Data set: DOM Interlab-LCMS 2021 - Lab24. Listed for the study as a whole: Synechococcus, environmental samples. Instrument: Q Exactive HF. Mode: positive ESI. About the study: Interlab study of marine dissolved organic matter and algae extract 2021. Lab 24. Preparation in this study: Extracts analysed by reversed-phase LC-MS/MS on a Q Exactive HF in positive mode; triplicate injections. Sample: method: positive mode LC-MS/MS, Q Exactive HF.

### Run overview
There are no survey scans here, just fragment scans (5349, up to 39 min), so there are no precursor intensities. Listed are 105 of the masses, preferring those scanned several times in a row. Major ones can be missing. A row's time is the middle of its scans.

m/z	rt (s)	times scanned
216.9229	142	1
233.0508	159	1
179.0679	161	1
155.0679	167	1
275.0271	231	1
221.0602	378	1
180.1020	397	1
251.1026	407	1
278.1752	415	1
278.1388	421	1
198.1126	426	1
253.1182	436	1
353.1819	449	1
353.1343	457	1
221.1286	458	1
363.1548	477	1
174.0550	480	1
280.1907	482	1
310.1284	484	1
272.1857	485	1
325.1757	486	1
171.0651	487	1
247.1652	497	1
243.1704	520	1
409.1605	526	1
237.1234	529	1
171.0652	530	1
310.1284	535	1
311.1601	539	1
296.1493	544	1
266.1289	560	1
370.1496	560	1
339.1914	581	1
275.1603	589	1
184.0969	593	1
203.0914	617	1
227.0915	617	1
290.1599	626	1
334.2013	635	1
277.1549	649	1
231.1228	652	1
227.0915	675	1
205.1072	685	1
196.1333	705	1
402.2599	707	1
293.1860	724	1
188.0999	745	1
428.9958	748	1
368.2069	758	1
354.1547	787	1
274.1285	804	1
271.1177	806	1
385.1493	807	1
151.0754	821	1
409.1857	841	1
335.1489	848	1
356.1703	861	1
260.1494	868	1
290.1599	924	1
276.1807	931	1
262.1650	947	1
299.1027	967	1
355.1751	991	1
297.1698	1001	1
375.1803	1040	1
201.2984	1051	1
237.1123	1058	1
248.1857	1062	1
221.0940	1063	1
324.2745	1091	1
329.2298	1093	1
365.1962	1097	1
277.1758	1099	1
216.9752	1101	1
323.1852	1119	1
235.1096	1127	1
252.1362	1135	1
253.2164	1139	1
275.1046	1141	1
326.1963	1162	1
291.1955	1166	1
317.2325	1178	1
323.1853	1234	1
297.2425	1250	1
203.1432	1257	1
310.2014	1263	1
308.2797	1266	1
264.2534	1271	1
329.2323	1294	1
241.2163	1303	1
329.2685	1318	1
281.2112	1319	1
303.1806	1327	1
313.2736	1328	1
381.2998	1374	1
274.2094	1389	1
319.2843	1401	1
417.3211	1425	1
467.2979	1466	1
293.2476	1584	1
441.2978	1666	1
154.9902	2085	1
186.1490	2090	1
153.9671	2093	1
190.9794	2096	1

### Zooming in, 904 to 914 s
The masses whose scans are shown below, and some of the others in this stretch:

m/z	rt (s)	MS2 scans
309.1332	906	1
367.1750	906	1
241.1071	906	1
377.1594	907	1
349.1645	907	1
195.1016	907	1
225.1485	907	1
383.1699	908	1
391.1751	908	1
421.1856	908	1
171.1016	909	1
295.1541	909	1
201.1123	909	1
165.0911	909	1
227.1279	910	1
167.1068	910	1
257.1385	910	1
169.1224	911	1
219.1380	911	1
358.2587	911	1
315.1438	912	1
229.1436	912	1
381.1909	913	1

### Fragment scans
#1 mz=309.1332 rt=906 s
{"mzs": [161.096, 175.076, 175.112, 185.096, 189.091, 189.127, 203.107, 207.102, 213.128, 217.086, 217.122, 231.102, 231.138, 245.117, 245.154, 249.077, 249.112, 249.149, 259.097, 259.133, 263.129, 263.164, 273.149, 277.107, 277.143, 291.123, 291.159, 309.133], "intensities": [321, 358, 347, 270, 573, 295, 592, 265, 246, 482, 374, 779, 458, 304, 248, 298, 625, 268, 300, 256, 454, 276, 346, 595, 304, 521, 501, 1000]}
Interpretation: Fragment formulas: 277.107 C15H17O5+, 249.112 C14H17O4+, 231.102 C14H15O3+. Likely formula C16H20O6 ([M+H]+, ion C16H21O6+). (p = 0.82)

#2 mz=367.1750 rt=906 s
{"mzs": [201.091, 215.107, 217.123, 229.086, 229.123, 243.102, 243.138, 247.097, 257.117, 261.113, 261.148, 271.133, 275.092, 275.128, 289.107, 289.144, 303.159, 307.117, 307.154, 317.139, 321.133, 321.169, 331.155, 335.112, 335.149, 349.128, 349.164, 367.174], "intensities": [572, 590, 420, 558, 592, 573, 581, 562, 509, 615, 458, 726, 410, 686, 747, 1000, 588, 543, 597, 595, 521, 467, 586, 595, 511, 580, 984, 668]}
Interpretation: Assigned product ions: 349.164 C19H25O6+, 289.144 C17H21O4+, 289.107 C16H17O5+, 275.128 C16H19O4+, 271.133 C17H19O3+, 261.113 C15H17O4+. Likely formula C19H26O7 ([M+H]+, ion C19H27O7+). (p = 0.94)

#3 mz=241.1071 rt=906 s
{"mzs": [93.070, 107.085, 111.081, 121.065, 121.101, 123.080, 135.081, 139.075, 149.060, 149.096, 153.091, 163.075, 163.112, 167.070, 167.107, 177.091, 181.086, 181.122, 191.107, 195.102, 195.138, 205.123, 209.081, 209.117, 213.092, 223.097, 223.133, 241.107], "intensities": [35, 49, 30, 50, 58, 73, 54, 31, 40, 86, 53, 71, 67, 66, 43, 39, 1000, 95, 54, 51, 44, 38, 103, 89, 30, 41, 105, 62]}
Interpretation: Assigned ions: 209.081 C11H13O4+, 181.086 C10H13O3+, 149.096 C10H13O+. Ion formula C12H17O5+; adduct and structure open. (p = 1.00)

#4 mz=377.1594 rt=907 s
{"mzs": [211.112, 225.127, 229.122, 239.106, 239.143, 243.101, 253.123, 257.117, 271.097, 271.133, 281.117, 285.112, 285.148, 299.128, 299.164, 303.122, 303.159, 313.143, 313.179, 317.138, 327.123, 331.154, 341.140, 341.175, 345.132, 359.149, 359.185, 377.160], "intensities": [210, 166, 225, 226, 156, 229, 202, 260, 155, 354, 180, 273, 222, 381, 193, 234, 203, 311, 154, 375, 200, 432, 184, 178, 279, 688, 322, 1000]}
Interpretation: Likely formula C20H24O7 ([M+H]+, ion C20H25O7+). (p = 0.80)

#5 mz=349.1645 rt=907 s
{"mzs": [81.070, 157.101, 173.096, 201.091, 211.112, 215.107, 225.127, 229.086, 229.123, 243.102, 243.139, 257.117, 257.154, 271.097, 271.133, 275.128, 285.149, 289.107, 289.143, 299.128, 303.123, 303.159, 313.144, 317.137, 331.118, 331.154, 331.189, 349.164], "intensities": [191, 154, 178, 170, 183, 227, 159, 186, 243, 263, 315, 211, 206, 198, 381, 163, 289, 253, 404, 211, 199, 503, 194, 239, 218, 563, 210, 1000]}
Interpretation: Ion formula C19H25O6+; adduct and structure open. (p = 1.00)

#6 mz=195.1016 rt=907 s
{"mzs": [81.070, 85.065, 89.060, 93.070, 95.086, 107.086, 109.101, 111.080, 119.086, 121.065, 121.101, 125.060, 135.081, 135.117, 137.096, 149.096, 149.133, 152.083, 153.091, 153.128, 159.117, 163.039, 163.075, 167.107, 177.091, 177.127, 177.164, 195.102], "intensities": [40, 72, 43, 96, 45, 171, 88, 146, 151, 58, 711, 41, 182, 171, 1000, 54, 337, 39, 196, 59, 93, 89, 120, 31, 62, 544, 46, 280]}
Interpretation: Likely formula C11H14O3 ([M+H]+, ion C11H15O3+). (p = 0.91)

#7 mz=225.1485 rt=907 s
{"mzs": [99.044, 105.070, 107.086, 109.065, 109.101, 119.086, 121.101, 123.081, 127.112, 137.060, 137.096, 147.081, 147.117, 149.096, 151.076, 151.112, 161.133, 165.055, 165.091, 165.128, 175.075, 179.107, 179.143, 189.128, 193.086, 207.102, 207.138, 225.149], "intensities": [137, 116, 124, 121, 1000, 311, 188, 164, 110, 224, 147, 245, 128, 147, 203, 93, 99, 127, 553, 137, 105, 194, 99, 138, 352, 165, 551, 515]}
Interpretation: Assigned product ions: 207.138 C13H19O2+, 165.091 C10H13O2+, 147.081 C10H11O+, 137.060 C8H9O2+, 119.086 C9H11+, 109.101 C8H13+. Likely formula C13H20O3 ([M+H]+, ion C13H21O3+). (p = 0.76)

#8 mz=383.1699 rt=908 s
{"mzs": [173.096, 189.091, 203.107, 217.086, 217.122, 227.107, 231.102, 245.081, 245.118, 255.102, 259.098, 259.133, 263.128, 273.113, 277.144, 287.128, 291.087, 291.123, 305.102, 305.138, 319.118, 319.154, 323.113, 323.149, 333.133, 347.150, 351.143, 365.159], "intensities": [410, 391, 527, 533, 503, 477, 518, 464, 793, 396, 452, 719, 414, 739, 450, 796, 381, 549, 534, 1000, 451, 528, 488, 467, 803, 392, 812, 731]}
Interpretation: Likely formula C19H26O8 ([M+H]+, ion C19H27O8+). (p = 0.97)

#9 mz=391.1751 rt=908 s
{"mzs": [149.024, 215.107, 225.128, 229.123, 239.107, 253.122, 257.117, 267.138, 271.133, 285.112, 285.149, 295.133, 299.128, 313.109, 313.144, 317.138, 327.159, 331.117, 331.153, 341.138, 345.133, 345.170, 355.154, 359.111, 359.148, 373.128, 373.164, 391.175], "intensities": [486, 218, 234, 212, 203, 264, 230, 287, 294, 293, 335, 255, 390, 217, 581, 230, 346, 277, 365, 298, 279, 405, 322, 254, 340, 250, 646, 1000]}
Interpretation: Likely formula C21H26O7 ([M+H]+, ion C21H27O7+). (p = 0.93)

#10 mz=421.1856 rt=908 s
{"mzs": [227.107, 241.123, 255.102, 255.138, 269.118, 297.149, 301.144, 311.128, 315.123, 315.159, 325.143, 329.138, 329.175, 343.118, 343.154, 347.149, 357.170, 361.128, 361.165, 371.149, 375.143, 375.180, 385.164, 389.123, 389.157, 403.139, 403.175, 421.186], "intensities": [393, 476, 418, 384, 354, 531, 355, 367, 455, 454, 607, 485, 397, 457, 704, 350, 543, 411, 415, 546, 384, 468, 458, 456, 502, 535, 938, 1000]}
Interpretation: Likely formula C22H28O8 ([M+H]+, ion C22H29O8+). (p = 0.76)

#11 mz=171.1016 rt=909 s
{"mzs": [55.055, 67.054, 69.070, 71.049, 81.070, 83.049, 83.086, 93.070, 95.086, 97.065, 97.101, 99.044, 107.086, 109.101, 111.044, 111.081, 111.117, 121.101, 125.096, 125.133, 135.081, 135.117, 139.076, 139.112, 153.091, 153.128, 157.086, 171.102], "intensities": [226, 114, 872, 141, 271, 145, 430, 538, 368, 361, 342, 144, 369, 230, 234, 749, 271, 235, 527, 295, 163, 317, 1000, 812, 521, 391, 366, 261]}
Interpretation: Peaks explained: 139.076 C8H11O2+, 69.070 C5H9+. Ion formula C9H15O3+; adduct and structure open. (p = 1.00)

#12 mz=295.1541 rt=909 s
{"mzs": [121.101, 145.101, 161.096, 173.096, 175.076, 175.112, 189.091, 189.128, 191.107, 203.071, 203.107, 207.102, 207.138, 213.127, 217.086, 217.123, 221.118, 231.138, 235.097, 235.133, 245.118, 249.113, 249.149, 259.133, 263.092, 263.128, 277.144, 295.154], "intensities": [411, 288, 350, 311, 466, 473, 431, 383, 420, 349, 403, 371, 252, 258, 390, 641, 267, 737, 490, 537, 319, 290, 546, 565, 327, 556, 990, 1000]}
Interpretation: Likely formula C16H22O5 ([M+H]+, ion C16H23O5+). (p = 0.90).
Candidates for C16H22O5 [M+H]+, with the chance of each: C=C1C(=O)OC2OC3(C)CCC4C(C)CCC1(C)C24OO3: 0.15; COC(=O)C1=CC2C(C(C)C)CCC3(CO3)C2C(=O)OC1: 0.05; CC=C1C(=O)OC2OC3(C)CCC4C(C)CCC1C24OO3: 0.04; something else: 0.76

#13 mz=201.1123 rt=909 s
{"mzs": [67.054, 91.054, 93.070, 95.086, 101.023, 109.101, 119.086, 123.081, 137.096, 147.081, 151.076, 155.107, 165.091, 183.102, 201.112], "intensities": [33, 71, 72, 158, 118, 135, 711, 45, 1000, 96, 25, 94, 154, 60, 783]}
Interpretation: Ion formula C10H17O4+; adduct and structure open. (p = 1.00)

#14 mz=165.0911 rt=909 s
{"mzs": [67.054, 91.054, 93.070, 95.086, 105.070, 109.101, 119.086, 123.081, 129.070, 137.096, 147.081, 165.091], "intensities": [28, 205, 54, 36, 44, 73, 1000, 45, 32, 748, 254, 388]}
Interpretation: Ion formula C10H13O2+; adduct and structure open. (p = 1.00)

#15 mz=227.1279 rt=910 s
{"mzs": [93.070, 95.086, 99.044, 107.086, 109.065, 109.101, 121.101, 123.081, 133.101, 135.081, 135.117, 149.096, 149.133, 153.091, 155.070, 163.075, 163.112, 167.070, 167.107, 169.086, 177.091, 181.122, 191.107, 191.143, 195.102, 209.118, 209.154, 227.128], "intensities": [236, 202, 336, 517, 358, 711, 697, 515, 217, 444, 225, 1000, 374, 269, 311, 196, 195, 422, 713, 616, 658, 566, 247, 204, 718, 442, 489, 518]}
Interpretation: Likely formula C12H18O4 ([M+H]+, ion C12H19O4+). (p = 0.76)

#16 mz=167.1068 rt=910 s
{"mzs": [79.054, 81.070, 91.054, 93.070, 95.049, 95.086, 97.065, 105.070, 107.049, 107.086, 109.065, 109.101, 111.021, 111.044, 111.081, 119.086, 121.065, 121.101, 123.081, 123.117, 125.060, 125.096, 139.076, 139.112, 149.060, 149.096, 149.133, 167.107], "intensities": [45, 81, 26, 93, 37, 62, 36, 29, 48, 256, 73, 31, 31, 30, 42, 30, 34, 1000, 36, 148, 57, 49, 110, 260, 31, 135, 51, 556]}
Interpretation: Ion formula C10H15O2+; adduct and structure open. (p = 1.00)

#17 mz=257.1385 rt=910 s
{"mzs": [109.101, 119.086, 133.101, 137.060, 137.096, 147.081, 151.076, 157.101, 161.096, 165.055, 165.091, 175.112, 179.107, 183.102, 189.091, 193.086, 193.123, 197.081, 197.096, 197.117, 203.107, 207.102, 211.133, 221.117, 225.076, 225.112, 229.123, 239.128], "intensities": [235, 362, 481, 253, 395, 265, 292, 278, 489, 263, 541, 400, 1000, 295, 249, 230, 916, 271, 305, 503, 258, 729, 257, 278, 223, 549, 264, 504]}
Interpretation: Peaks explained: 239.128 C13H19O4+, 225.112 C12H17O4+, 207.102 C12H15O3+, 193.123 C12H17O2+, 179.107 C11H15O2+, 165.091 C10H13O2+. Likely formula C13H20O5 ([M+H]+, ion C13H21O5+). (p = 0.83)

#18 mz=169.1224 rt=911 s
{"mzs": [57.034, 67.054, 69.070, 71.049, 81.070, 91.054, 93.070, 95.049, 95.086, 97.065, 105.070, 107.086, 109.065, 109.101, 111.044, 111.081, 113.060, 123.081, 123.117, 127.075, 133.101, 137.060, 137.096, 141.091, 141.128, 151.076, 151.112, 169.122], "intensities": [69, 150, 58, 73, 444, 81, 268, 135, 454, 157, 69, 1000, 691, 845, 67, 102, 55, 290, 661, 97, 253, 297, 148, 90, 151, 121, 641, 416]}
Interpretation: Fragments: 109.101 C8H13+, 107.086 C8H11+. Ion formula C10H17O2+; adduct and structure open. (p = 1.00)

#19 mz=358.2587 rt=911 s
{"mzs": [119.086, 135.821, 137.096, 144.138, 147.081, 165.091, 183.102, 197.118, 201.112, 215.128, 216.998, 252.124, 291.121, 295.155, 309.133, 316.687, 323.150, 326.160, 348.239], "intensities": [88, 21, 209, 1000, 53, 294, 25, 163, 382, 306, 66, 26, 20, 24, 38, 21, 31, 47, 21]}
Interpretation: Small ions: 144.138 C8H18NO+, 137.096 C9H13O+, 119.086 C9H11+. Tentative formulas, best first: C19H36NO5+, score 0.68. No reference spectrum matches.

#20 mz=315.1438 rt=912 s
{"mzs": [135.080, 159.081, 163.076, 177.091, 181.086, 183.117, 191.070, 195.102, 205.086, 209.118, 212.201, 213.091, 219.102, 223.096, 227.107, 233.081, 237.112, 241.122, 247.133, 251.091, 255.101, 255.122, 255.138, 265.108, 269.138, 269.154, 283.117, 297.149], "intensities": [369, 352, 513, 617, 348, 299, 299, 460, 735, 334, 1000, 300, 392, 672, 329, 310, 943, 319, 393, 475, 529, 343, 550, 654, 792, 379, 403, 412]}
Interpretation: Losses from the precursor: CH4O to 283.117, CH2O2 to 269.138, C2H4O2 to 255.122, C6H12O6 to 135.080. Likely formula C15H22O7 ([M+H]+, ion C15H23O7+). (p = 0.83)

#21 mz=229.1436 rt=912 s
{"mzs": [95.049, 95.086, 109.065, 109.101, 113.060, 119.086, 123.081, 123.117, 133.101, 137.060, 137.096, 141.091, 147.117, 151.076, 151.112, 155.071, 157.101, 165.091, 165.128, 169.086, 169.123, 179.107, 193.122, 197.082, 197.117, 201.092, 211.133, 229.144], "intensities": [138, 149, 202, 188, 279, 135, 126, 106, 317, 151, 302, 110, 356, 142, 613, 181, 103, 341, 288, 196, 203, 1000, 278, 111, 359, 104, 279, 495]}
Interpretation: Likely formula C12H20O4 ([M+H]+, ion C12H21O4+). (p = 0.94)

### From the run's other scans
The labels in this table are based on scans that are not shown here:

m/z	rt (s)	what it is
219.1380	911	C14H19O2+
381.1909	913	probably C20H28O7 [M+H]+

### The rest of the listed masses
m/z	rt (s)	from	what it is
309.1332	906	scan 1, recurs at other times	probably C16H20O6 [M+H]+ (perhaps background, or a peak's tail)
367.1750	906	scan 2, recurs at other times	probably C19H26O7 [M+H]+ (perhaps background, or a peak's tail)
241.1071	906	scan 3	C12H17O5+
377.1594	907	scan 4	probably C20H24O7 [M+H]+
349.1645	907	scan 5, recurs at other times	C19H25O6+ (perhaps background, or a peak's tail)
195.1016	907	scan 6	probably C11H14O3 [M+H]+
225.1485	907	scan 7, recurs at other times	probably C13H20O3 [M+H]+ (perhaps background, or a peak's tail)
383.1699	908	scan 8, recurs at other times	probably C19H26O8 [M+H]+ (perhaps background, or a peak's tail)
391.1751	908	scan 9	probably C21H26O7 [M+H]+
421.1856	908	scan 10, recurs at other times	probably C22H28O8 [M+H]+ (perhaps background, or a peak's tail)
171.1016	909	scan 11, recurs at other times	C9H15O3+ (perhaps background, or a peak's tail)
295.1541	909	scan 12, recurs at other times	probably C16H22O5 [M+H]+ (perhaps background, or a peak's tail)
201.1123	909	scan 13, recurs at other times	C10H17O4+ (perhaps background, or a peak's tail)
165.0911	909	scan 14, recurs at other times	C10H13O2+ (perhaps background, or a peak's tail)
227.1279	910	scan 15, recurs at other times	probably C12H18O4 [M+H]+ (perhaps background, or a peak's tail)
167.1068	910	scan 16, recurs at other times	C10H15O2+ (perhaps background, or a peak's tail)
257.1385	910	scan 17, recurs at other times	probably C13H20O5 [M+H]+ (perhaps background, or a peak's tail)
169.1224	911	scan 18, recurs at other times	C10H17O2+ (perhaps background, or a peak's tail)
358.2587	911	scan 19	unknown
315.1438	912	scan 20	probably C15H22O7 [M+H]+
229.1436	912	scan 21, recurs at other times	probably C12H20O4 [M+H]+ (perhaps background, or a peak's tail)